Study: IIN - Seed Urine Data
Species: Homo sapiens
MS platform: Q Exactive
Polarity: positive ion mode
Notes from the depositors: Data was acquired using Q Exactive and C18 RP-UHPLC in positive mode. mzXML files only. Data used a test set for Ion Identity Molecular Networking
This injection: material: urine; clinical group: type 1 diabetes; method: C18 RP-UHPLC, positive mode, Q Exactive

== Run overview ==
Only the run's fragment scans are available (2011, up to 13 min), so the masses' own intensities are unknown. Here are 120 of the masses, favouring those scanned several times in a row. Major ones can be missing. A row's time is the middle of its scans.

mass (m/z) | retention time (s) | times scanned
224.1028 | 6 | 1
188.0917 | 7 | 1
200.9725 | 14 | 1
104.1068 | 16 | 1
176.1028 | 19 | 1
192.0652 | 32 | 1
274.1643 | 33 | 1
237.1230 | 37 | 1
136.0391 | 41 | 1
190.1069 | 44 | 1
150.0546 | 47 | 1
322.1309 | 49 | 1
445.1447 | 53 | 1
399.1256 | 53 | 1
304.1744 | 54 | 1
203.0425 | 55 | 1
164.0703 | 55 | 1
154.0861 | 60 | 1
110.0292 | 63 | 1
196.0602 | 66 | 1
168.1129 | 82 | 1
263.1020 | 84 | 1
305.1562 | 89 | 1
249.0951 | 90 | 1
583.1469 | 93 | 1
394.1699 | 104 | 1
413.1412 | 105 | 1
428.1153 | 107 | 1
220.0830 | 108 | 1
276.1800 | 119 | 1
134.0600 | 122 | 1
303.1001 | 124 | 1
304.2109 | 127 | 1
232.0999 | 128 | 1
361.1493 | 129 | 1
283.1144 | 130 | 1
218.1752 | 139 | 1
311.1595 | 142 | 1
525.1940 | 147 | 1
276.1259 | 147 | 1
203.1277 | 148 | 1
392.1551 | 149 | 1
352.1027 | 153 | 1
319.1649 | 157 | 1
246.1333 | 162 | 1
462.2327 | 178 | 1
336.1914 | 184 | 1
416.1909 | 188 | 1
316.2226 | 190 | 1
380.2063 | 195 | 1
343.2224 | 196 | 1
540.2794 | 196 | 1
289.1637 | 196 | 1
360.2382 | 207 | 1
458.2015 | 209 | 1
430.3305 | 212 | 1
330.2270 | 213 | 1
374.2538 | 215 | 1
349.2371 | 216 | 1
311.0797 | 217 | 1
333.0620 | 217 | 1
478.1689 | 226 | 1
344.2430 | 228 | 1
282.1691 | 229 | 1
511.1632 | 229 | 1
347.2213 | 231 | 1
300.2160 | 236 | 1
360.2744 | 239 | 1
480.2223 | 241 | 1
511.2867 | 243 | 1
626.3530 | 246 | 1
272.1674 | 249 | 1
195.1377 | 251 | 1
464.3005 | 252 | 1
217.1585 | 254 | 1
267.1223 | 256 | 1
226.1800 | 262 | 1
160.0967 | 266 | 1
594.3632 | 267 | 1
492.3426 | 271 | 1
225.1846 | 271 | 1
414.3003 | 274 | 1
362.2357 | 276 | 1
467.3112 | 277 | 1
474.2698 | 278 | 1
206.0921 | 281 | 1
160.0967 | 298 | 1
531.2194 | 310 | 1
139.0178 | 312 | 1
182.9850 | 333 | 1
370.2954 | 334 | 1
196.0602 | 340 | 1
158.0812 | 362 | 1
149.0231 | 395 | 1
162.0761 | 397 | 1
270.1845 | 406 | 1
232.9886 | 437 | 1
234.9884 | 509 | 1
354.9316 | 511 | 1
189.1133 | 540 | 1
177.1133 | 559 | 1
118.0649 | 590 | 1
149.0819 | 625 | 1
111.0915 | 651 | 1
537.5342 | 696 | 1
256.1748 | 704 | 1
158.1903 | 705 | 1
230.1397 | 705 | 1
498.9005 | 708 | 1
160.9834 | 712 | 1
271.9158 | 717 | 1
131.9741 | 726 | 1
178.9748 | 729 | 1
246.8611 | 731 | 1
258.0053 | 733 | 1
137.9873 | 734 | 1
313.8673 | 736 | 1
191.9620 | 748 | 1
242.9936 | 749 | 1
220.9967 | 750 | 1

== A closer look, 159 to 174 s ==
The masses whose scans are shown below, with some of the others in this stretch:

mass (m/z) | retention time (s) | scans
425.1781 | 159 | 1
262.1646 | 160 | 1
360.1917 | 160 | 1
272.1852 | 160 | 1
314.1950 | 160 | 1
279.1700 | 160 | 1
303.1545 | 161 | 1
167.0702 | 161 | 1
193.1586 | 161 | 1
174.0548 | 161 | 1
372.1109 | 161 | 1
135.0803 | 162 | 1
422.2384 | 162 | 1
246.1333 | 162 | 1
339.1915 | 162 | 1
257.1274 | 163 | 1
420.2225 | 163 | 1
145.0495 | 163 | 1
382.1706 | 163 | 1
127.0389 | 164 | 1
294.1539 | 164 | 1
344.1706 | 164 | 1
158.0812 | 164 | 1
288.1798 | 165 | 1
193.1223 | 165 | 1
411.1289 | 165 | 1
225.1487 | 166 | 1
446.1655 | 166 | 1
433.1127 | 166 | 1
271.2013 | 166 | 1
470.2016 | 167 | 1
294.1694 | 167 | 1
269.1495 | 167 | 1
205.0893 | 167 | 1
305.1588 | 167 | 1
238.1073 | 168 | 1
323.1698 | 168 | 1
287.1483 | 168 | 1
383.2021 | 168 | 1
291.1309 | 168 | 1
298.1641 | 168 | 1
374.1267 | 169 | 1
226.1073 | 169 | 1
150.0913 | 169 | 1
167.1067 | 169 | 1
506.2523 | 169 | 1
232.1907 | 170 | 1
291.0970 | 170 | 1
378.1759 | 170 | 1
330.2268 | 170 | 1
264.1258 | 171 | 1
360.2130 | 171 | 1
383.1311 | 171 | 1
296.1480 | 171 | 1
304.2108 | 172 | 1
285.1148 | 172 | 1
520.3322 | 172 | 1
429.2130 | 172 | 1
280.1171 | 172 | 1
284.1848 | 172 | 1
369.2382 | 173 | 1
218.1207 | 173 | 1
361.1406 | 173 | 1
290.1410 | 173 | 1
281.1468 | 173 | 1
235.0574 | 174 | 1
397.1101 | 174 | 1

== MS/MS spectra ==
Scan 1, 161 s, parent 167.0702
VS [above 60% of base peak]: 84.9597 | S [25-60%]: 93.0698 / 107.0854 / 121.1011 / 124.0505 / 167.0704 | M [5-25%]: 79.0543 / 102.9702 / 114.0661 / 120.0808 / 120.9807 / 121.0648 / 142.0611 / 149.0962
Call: Mass differences fit CH2O2 to 121.0648, C2H2O3 to 93.0698. By mass alone: 124.0505 C5H6N3O+, 121.0648 C8H9O+, 114.0661 C4H8N3O+, 107.0854 C8H11+, 93.0698 C7H9+, 79.0543 C6H7+.

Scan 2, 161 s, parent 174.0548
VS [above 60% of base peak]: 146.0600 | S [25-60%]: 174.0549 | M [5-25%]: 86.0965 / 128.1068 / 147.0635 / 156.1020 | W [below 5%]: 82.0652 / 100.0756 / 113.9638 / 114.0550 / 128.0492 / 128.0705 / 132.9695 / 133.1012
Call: C10H8NO2+; most likely C10H7NO2 as [M+H]+. No structure assigned.
Assigned peaks: 146.0600 C9H8NO+ (CO lost); 174.0549 precursor
Candidates for C10H7NO2 [M+H]+, with the chance of each: 18% 2-quinolinecarboxylic acid, O=C(O)c1ccc2ccccc2n1; 82% none of these

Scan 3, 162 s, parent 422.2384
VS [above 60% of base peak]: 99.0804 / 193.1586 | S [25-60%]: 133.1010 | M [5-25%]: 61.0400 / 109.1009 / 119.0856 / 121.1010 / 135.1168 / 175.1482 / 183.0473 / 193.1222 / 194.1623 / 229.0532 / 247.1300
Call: C19H36NO9+; most likely C19H32O9 as [M+NH4]+. No structure assigned.
Assigned peaks: 99.0804 C6H11O+; 109.1009 C8H13+; 119.0856 C9H11+; 121.1010 C9H13+; 133.1010 C10H13+; 135.1168 C10H15+; 175.1482 C13H19+; 193.1222 C12H17O2+; 193.1586 C13H21O+

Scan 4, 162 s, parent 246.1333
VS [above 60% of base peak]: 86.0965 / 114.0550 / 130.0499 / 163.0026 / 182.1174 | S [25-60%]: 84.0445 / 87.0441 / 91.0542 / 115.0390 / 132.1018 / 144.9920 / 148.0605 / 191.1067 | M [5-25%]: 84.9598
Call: C11H20NO5+; most likely C11H19NO5 as [M+H]+. No structure assigned. Class: Carboxylic acids and derivatives.
Assigned peaks: 84.0445 C4H6NO+; 86.0965 C5H12N+; 87.0441 C4H7O2+; 91.0542 C7H7+; 114.0550 C5H8NO2+; 115.0390 C5H7O3+; 130.0499 C5H8NO3+; 132.1018 C6H14NO2+; 148.0605 C5H10NO4+ (C6H10O lost); 182.1174 C10H16NO2+ (CH2O2 + H2O lost)
Candidates for C11H19NO5 [M+H]+, with the chance of each: 16% 2-(4-carboxybutanoylamino)-3-methylpentanoic acid, CCC(C)C(NC(=O)CCCC(=O)O)C(=O)O; 84% none of these

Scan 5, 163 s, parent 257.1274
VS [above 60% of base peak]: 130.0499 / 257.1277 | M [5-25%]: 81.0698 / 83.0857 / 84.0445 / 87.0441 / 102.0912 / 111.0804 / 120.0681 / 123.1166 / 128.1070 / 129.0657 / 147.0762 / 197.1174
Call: Best ion formula, uncertain: C15H17N2O2+.
Assigned peaks: 81.0698 C6H9+; 83.0857 C6H11+; 84.0445 C4H6NO+; 87.0441 C4H7O2+; 102.0912 C5H12NO+; 111.0804 C7H11O+; 120.0681 C7H8N2+•; 129.0657 C5H9N2O2+; 257.1277 precursor

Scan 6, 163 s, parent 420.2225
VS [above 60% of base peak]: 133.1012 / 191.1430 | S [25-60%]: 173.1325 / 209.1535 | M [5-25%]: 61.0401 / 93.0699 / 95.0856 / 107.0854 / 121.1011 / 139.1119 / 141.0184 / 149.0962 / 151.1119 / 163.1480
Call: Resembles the [M+NH4]+ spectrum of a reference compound (CC(=O)CCC1=C(C)C(OC2OC(CO)C(O)C(O)C2O)C(O)CC1(C)C, m/z 406.2435); the precursor differs by +O -H2. Likely C19H30O9, observed as [M+NH4]+. The link is tentative.
Assigned peaks: 93.0699 C7H9+; 95.0856 C7H11+; 107.0854 C8H11+; 121.1011 C9H13+; 133.1012 C10H13+; 149.0962 C10H13O+; 151.1119 C10H15O+; 163.1480 C12H19+; 173.1325 C13H17+; 191.1430 C13H19O+; 209.1535 C13H21O2+

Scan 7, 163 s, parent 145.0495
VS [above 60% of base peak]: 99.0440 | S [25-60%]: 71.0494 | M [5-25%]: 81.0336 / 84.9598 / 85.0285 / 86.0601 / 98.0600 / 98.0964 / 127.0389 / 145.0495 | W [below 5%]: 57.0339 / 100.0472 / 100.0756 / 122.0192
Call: The ion is C6H9O4+.
Assigned peaks: 71.0494 C4H7O+ (C2H2O3 lost); 81.0336 C5H5O+ (CH2O2 + H2O lost); 85.0285 C4H5O2+ (C2H4O2 lost); 99.0440 C5H7O2+ (CH2O2 lost); 127.0389 C6H7O3+ (H2O lost); 145.0495 precursor

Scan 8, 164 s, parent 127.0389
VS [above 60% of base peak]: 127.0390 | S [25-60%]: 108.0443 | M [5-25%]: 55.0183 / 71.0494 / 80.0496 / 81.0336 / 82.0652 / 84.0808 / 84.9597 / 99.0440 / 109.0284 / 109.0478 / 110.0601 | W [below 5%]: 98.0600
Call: Mass differences fit H2O to 109.0284, CO to 99.0440, CH2O2 to 81.0336. By mass alone: 109.0284 C6H5O2+, 99.0440 C5H7O2+, 81.0336 C5H5O+, 71.0494 C4H7O+, 55.0183 C3H3O+.

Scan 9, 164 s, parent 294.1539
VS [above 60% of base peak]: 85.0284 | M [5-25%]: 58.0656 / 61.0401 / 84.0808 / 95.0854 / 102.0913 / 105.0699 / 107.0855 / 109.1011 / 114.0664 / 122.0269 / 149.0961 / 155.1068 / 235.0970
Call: Candidate ion formulas, none certain: C12H24NO7+ 0.60. Assuming C12H24NO7+: assigned product ions: 155.1068 C9H15O2+, 149.0961 C10H13O+, 109.1011 C8H13+, 107.0855 C8H11+, 105.0699 C8H9+, 95.0854 C7H11+, 85.0284 C4H5O2+.

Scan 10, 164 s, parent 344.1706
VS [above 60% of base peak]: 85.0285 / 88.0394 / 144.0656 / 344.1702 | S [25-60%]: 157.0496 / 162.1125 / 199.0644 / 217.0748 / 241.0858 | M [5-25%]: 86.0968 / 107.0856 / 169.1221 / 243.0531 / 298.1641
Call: Best ion formula, uncertain: C16H26NO7+.
Assigned peaks: 85.0285 C4H5O2+; 86.0968 C5H12N+; 88.0394 C3H6NO2+; 107.0856 C8H11+; 144.0656 C6H10NO3+; 157.0496 C7H9O4+; 162.1125 C7H16NO3+; 169.1221 C10H17O2+; 241.0858 C15H13O3+; 298.1641 C15H24NO5+ (CH2O2 lost); 344.1702 precursor

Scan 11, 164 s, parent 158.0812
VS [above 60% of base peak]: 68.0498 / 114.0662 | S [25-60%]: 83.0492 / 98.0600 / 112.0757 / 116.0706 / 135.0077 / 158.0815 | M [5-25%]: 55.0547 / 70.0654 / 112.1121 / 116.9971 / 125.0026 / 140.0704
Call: C7H12NO3+; most likely C7H11NO3 as [M+H]+. No structure assigned.

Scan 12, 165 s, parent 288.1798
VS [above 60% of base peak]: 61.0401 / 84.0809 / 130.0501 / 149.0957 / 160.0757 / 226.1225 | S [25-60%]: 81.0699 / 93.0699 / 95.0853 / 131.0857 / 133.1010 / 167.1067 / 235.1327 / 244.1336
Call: The ion is C14H26NO5+. This scan alone may not settle the call.
Assigned peaks: 81.0699 C6H9+; 93.0699 C7H9+; 95.0853 C7H11+; 131.0857 C10H11+; 133.1010 C10H13+; 149.0957 C10H13O+; 167.1067 C10H15O2+; 235.1327 C14H19O3+ (2 H2O + NH3 lost)

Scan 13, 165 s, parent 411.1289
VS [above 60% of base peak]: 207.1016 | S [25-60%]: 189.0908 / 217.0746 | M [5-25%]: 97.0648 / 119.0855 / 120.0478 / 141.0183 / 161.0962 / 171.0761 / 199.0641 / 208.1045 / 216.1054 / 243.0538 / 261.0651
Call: Best ion formula, uncertain: C19H23O10+. This scan alone may not settle the call.
Assigned peaks: 97.0648 C6H9O+; 119.0855 C9H11+; 141.0183 C6H5O4+; 161.0962 C11H13O+; 189.0908 C12H13O2+; 207.1016 C12H15O3+

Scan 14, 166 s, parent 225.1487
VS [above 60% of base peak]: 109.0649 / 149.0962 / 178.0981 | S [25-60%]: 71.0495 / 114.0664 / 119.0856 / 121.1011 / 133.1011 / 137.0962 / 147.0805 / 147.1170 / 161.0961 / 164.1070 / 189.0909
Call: C13H21O3+; most likely C13H20O3 as [M+H]+. No structure assigned.
Assigned peaks: 71.0495 C4H7O+; 109.0649 C7H9O+; 119.0856 C9H11+; 121.1011 C9H13+; 133.1011 C10H13+ (C3H8O3 lost); 137.0962 C9H13O+ (C4H8O2 lost); 147.0805 C10H11O+; 147.1170 C11H15+ (C2H6O3 lost); 149.0962 C10H13O+ (C3H8O2 lost); 161.0961 C11H13O+; 178.0981 C11H14O2+•

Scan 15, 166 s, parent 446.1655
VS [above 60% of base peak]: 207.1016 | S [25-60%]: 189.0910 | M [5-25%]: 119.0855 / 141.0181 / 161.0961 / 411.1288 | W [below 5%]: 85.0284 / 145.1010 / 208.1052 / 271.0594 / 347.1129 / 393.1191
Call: C19H28NO11+; most likely C19H24O11 as [M+NH4]+. No structure assigned.
Assigned peaks: 119.0855 C9H11+; 141.0181 C6H5O4+; 161.0961 C11H13O+; 189.0910 C12H13O2+; 207.1016 C12H15O3+; 411.1288 C19H23O10+ (H2O + NH3 lost)

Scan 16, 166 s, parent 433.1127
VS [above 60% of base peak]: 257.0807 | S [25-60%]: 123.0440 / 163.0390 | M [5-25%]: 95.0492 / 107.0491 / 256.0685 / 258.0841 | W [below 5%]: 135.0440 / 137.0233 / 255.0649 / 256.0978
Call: The ion is C21H21O10+. Class: Isoflavonoids.
Assigned peaks: 95.0492 C6H7O+; 107.0491 C7H7O+; 123.0440 C7H7O2+; 135.0440 C8H7O2+; 163.0390 C9H7O3+; 257.0807 C15H13O4+

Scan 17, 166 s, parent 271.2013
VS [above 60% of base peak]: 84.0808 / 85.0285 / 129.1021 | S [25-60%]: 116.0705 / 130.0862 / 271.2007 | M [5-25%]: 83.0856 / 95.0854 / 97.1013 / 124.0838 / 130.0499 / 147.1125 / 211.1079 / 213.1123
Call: C14H27N2O3+; most likely C14H26N2O3 as [M+H]+. No structure assigned. Class: Carboxylic acids and derivatives.
Assigned peaks: 83.0856 C6H11+; 84.0808 C5H10N+; 85.0285 C4H5O2+; 95.0854 C7H11+; 97.1013 C7H13+; 116.0705 C5H10NO2+; 129.1021 C6H13N2O+; 130.0499 C5H8NO3+; 130.0862 C6H12NO2+; 147.1125 C6H15N2O2+; 271.2007 precursor

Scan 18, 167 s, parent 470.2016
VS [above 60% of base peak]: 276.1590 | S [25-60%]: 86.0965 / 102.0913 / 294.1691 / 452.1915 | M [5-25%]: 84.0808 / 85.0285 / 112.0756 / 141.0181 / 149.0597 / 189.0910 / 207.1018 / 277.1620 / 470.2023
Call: Best ion formula, uncertain: C22H32NO10+. Another ion of the same compound would help confirm this.
Assigned peaks: 85.0285 C4H5O2+; 141.0181 C6H5O4+; 149.0597 C9H9O2+; 189.0910 C12H13O2+; 207.1018 C12H15O3+; 276.1590 C16H22NO3+; 294.1691 C16H24NO4+; 452.1915 C22H30NO9+ (H2O lost); 470.2023 precursor

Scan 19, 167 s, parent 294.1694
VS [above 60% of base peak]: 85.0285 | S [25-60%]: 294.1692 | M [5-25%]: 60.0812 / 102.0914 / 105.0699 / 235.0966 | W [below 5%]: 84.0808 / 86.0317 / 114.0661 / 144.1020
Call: The ion is C16H24NO4+. Class: Fatty Acyls.
Assigned peaks: 60.0812 C3H10N+; 85.0285 C4H5O2+; 102.0914 C5H12NO+; 105.0699 C8H9+; 235.0966 C13H15O4+ (C3H9N lost); 294.1692 precursor

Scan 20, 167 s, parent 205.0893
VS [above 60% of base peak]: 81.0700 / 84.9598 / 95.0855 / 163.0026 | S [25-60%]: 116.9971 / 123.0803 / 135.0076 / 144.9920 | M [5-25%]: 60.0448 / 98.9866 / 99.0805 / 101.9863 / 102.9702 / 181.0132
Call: Best ion formula, uncertain: C9H17O3S+. Much of the strong signal is not assigned to this ion.

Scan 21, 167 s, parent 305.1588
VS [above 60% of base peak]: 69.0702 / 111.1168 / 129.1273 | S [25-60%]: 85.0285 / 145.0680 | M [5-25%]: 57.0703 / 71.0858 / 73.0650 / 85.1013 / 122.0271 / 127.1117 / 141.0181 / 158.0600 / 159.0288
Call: Best ion formula, uncertain: C14H25O7+. Another ion of the same compound would help confirm this.
Assigned peaks: 57.0703 C4H9+; 69.0702 C5H9+; 71.0858 C5H11+; 73.0650 C4H9O+; 85.0285 C4H5O2+; 85.1013 C6H13+; 111.1168 C8H15+; 127.1117 C8H15O+; 129.1273 C8H17O+; 141.0181 C6H5O4+; 159.0288 C6H7O5+

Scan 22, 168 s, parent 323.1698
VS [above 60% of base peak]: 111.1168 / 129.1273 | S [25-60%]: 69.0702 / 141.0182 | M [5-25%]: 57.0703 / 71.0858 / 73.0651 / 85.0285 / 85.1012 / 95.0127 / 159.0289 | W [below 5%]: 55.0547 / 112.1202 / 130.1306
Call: C14H27O8+; most likely C14H26O8 as [M+H]+. No structure assigned.
Assigned peaks: 57.0703 C4H9+; 69.0702 C5H9+; 71.0858 C5H11+; 73.0651 C4H9O+; 85.0285 C4H5O2+; 85.1012 C6H13+; 95.0127 C5H3O2+; 111.1168 C8H15+; 129.1273 C8H17O+; 141.0182 C6H5O4+; 159.0289 C6H7O5+

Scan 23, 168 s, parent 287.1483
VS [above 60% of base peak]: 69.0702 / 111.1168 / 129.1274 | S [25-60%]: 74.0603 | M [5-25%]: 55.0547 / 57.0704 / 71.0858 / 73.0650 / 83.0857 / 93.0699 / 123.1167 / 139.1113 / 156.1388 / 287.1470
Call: Comes out with scan 22, and together they fit one molecule, C14H26O8, as [M+H]+ there and [M+H-2H2O]+ here. That would make the ion C14H23O6+.
Assigned peaks: 55.0547 C4H7+; 57.0704 C4H9+; 69.0702 C5H9+; 71.0858 C5H11+; 73.0650 C4H9O+; 83.0857 C6H11+; 93.0699 C7H9+; 111.1168 C8H15+; 123.1167 C9H15+; 129.1274 C8H17O+; 139.1113 C9H15O+; 287.1470 precursor

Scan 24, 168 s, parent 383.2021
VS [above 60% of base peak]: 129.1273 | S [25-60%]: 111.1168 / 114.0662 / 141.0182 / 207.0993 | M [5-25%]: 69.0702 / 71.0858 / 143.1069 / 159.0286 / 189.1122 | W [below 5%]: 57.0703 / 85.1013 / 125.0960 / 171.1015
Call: By mass alone: 143.1069 C8H15O2+, 129.1273 C8H17O+, 114.0662 C4H8N3O+, 111.1168 C8H15+, 71.0858 C5H11+, 69.0702 C5H9+.

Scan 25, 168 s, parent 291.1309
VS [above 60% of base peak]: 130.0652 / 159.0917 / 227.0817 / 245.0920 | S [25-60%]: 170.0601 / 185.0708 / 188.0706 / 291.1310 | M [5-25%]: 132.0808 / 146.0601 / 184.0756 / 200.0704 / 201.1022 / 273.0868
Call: The ion is C13H20N2NaO4+. Class: Carboxylic acids and derivatives. Another ion of the same compound would help confirm this.
Assigned peaks: 130.0652 C9H8N+; 132.0808 C9H10N+; 146.0601 C9H8NO+; 159.0917 C10H11N2+; 170.0601 C11H8NO+; 184.0756 C12H10NO+; 185.0708 C11H9N2O+; 188.0706 C11H10NO2+; 200.0704 C12H10NO2+; 201.1022 C12H13N2O+; 291.1310 precursor

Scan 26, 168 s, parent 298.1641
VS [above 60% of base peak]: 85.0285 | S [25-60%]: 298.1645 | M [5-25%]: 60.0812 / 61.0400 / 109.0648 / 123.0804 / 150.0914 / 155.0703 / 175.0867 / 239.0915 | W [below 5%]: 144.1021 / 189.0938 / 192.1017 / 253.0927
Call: Best ion formula, uncertain: C15H24NO5+. Another ion of the same compound would help confirm this.
Assigned peaks: 60.0812 C3H10N+; 85.0285 C4H5O2+; 109.0648 C7H9O+; 123.0804 C8H11O+; 144.1021 C7H14NO2+; 150.0914 C9H12NO+; 155.0703 C8H11O3+; 239.0915 C12H15O5+ (C3H9N lost); 298.1645 precursor

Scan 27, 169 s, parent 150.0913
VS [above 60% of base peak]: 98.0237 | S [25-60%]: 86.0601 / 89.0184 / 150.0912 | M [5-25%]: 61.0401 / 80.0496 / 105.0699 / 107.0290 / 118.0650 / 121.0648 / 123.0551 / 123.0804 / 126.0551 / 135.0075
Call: Best ion formula, uncertain: C9H12NO+. May be an in-source fragment.

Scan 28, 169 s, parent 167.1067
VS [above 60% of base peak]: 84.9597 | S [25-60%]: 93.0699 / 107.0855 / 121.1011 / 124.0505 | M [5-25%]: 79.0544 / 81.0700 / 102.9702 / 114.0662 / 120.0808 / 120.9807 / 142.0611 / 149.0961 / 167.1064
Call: Mass differences fit H2O to 149.0961, CH2O2 to 121.1011, C2H4O2 to 107.0855. By mass alone: 149.0961 C10H13O+, 124.0505 C5H6N3O+, 121.1011 C9H13+, 120.0808 C8H10N+, 114.0662 C4H8N3O+, 107.0855 C8H11+, 93.0699 C7H9+, 81.0700 C6H9+, 79.0544 C6H7+.

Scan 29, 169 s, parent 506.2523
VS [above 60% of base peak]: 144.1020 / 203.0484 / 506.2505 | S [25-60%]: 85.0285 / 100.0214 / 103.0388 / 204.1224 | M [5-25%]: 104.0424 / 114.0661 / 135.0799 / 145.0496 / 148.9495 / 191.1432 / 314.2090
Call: By mass alone: 144.1020 C7H14NO2+, 114.0661 C4H8N3O+, 103.0388 C4H7O3+, 85.0285 C4H5O2+. Candidate ion formulas, none certain: C22H40N3O8S+ 0.17.

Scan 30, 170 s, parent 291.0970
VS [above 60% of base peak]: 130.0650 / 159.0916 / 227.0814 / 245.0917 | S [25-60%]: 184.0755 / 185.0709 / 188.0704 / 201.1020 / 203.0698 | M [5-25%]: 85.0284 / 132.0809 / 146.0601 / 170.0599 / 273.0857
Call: Tentatively Malonyltryptophan, O=C(O)CC(=O)NC(Cc1c[nH]c2ccccc12)C(=O)O (C14H14N2O5, [M+H]+). Class: Carboxylic acids and derivatives.
Assigned peaks: 85.0284 C4H5O2+; 130.0650 C9H8N+; 132.0809 C9H10N+; 146.0601 C9H8NO+; 159.0916 C10H11N2+; 170.0599 C11H8NO+; 184.0755 C12H10NO+; 185.0709 C11H9N2O+; 188.0704 C11H10NO2+; 201.1020 C12H13N2O+ (C2H2O4 lost); 203.0698 C12H11O3+ (C2H4N2O2 lost); 227.0814 C13H11N2O2+ (CH2O2 + H2O lost); 245.0917 C13H13N2O3+ (CH2O2 lost); 273.0857 C14H13N2O4+ (H2O lost)
Candidates for C14H14N2O5 [M+H]+, with the chance of each: 66% Malonyltryptophan, O=C(O)CC(=O)NC(Cc1c[nH]c2ccccc12)C(=O)O; 34% none of these

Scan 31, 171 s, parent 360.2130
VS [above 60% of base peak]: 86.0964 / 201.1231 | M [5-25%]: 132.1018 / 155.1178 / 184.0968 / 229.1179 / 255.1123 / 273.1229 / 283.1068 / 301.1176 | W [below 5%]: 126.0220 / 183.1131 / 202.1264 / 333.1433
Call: [M+H]+ of C16H29N3O6; a weak lead is Asp-Ile-Ile, CCC(C)C(NC(=O)C(NC(=O)C(N)CC(=O)O)C(C)CC)C(=O)O or something close to it.
Assigned peaks: 86.0964 C5H12N+; 132.1018 C6H14NO2+; 155.1178 C8H15N2O+; 183.1131 C9H15N2O2+; 184.0968 C9H14NO3+; 201.1231 C9H17N2O3+; 229.1179 C10H17N2O4+

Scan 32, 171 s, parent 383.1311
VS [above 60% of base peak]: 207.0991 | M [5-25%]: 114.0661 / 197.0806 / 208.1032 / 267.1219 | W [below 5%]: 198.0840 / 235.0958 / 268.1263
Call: C16H24NaO9+; most likely C16H24O9 as [M+Na]+. No structure assigned. This scan alone may not settle the call.
Assigned peaks: 197.0806 C10H13O4+; 207.0991 C10H16NaO3+; 267.1219 C14H19O5+

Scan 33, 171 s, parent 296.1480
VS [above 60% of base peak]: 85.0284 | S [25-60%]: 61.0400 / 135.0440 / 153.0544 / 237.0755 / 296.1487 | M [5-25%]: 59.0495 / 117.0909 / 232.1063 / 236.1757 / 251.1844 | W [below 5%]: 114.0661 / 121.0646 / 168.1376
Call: Best ion formula, uncertain: C15H22NO5+.
Assigned peaks: 59.0495 C3H7O+; 85.0284 C4H5O2+; 117.0909 C6H13O2+; 121.0646 C8H9O+; 135.0440 C8H7O2+; 153.0544 C8H9O3+; 168.1376 C10H18NO+; 237.0755 C12H13O5+ (C3H9N lost); 296.1487 precursor

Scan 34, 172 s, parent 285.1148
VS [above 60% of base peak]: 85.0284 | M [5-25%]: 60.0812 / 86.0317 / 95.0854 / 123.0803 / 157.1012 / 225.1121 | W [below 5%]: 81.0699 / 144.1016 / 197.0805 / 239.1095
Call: C14H21O4S+; most likely C14H20O4S as [M+H]+. No structure assigned. This scan alone may not settle the call.
Assigned peaks: 85.0284 C4H5O2+; 95.0854 C7H11+; 123.0803 C8H11O+; 157.1012 C12H13+; 225.1121 C12H17O4+ (C2H4S lost)

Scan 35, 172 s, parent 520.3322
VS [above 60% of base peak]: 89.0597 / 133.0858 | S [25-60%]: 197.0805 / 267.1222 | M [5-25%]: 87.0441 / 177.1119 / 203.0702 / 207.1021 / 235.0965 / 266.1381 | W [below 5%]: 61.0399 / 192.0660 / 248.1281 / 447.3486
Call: Tentatively undecaethylene glycol, OCCOCCOCCOCCOCCOCCOCCOCCOCCOCCOCCO (C22H46O12, [M+NH4]+). Class: Organooxygen compounds.
Assigned peaks: 87.0441 C4H7O2+; 89.0597 C4H9O2+; 133.0858 C6H13O3+; 177.1119 C8H17O4+; 197.0805 C10H13O4+; 203.0702 C12H11O3+; 207.1021 C12H15O3+; 235.0965 C13H15O4+; 266.1381 C14H20NO4+; 267.1222 C14H19O5+
Candidates for C22H46O12 [M+NH4]+, with the chance of each: 60% undecaethylene glycol, OCCOCCOCCOCCOCCOCCOCCOCCOCCOCCOCCO; 40% none of these

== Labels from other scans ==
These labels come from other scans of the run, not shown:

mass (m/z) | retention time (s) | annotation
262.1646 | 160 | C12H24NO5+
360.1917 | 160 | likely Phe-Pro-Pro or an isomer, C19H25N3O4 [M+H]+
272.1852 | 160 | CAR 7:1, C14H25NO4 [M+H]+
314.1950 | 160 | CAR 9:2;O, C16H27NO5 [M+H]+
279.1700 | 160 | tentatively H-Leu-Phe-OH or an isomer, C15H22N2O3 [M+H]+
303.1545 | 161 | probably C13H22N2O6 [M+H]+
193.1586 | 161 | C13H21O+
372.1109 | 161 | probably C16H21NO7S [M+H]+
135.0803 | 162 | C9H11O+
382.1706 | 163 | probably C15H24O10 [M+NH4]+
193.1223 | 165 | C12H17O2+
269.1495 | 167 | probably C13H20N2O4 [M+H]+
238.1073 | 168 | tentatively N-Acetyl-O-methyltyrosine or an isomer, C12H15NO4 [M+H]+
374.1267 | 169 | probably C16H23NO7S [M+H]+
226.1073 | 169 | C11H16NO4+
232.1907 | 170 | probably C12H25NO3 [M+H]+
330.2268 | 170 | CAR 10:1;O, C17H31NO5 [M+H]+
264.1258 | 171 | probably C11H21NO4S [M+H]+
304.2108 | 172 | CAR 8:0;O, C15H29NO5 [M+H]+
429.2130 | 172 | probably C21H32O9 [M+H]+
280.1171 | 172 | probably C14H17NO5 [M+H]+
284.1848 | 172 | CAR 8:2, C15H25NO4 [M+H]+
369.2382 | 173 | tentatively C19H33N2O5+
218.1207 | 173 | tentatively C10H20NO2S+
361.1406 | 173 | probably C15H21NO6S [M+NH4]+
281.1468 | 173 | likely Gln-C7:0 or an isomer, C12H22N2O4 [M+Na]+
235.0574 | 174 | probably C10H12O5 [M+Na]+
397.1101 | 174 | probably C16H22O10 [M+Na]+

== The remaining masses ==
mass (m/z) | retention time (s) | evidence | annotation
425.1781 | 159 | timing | probably [M+Na]+ of the molecule that gives 420.2225 (C19H30O9)
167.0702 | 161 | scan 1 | unassigned
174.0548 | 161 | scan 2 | probably C10H7NO2 [M+H]+
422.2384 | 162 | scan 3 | probably C19H32O9 [M+NH4]+
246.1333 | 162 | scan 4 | probably C11H19NO5 [M+H]+
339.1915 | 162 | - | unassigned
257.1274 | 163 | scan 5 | tentatively C15H17N2O2+
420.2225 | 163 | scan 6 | probably C19H30O9 [M+NH4]+
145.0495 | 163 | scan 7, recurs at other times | C6H9O4+ (perhaps background, or a peak's tail)
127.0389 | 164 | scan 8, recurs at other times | unassigned (perhaps background, or a peak's tail)
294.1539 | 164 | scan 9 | unassigned
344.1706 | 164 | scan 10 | tentatively C16H26NO7+
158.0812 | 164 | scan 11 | probably C7H11NO3 [M+H]+
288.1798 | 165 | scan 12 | probably C14H26NO5+
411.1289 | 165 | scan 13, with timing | probably [M+H-H2O]+ of the molecule that gives 446.1655 (C19H24O11)
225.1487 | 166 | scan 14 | probably C13H20O3 [M+H]+
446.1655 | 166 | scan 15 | probably C19H24O11 [M+NH4]+
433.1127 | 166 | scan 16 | C21H21O10+
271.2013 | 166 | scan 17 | probably C14H26N2O3 [M+H]+
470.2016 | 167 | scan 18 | tentatively C22H32NO10+
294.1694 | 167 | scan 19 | C16H24NO4+
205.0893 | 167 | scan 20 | tentatively C9H17O3S+ (the spectrum may be mixed)
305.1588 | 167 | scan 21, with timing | probably [M+H-H2O]+ of the molecule that gives 323.1698 (C14H26O8)
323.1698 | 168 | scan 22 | probably C14H26O8 [M+H]+
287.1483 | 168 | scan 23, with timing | probably [M+H-2H2O]+ of the molecule that gives 323.1698 (C14H26O8)
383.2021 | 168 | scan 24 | unassigned
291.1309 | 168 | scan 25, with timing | probably [M+Na]+ of the molecule that gives 269.1495 (C13H20N2O4)
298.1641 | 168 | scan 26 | tentatively C15H24NO5+
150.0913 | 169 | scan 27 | tentatively C9H12NO+
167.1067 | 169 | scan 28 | unassigned
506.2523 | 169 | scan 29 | unassigned
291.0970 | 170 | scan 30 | tentatively Malonyltryptophan, C14H14N2O5 [M+H]+
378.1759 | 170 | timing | probably [M+NH4]+ of the molecule that gives 383.1311 (C16H24O9)
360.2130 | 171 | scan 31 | tentatively Asp-Ile-Ile or an isomer, C16H29N3O6 [M+H]+
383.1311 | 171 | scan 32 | probably C16H24O9 [M+Na]+
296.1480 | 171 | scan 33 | tentatively C15H22NO5+
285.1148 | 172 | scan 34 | probably C14H20O4S [M+H]+
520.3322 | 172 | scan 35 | tentatively undecaethylene glycol, C22H46O12 [M+NH4]+, usually a lab contaminant
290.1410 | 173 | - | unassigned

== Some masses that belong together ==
- At 163 s, 2 masses probably come from one molecule, C19H30O9: 420.2225 [M+NH4]+ and 425.1781 [M+Na]+.
- At 166 s, 2 masses probably come from one molecule, C19H24O11: 446.1655 [M+NH4]+ and 411.1289 [M+H-H2O]+.
- At 167 s, 2 masses probably come from one molecule, C13H20N2O4: 269.1495 [M+H]+ and 291.1309 [M+Na]+.
- At 168 s, 3 masses probably come from one molecule, C14H26O8: 323.1698 [M+H]+, 305.1588 [M+H-H2O]+ and 287.1483 [M+H-2H2O]+.
- At 171 s, 2 masses probably come from one molecule, C16H24O9: 383.1311 [M+Na]+ and 378.1759 [M+NH4]+.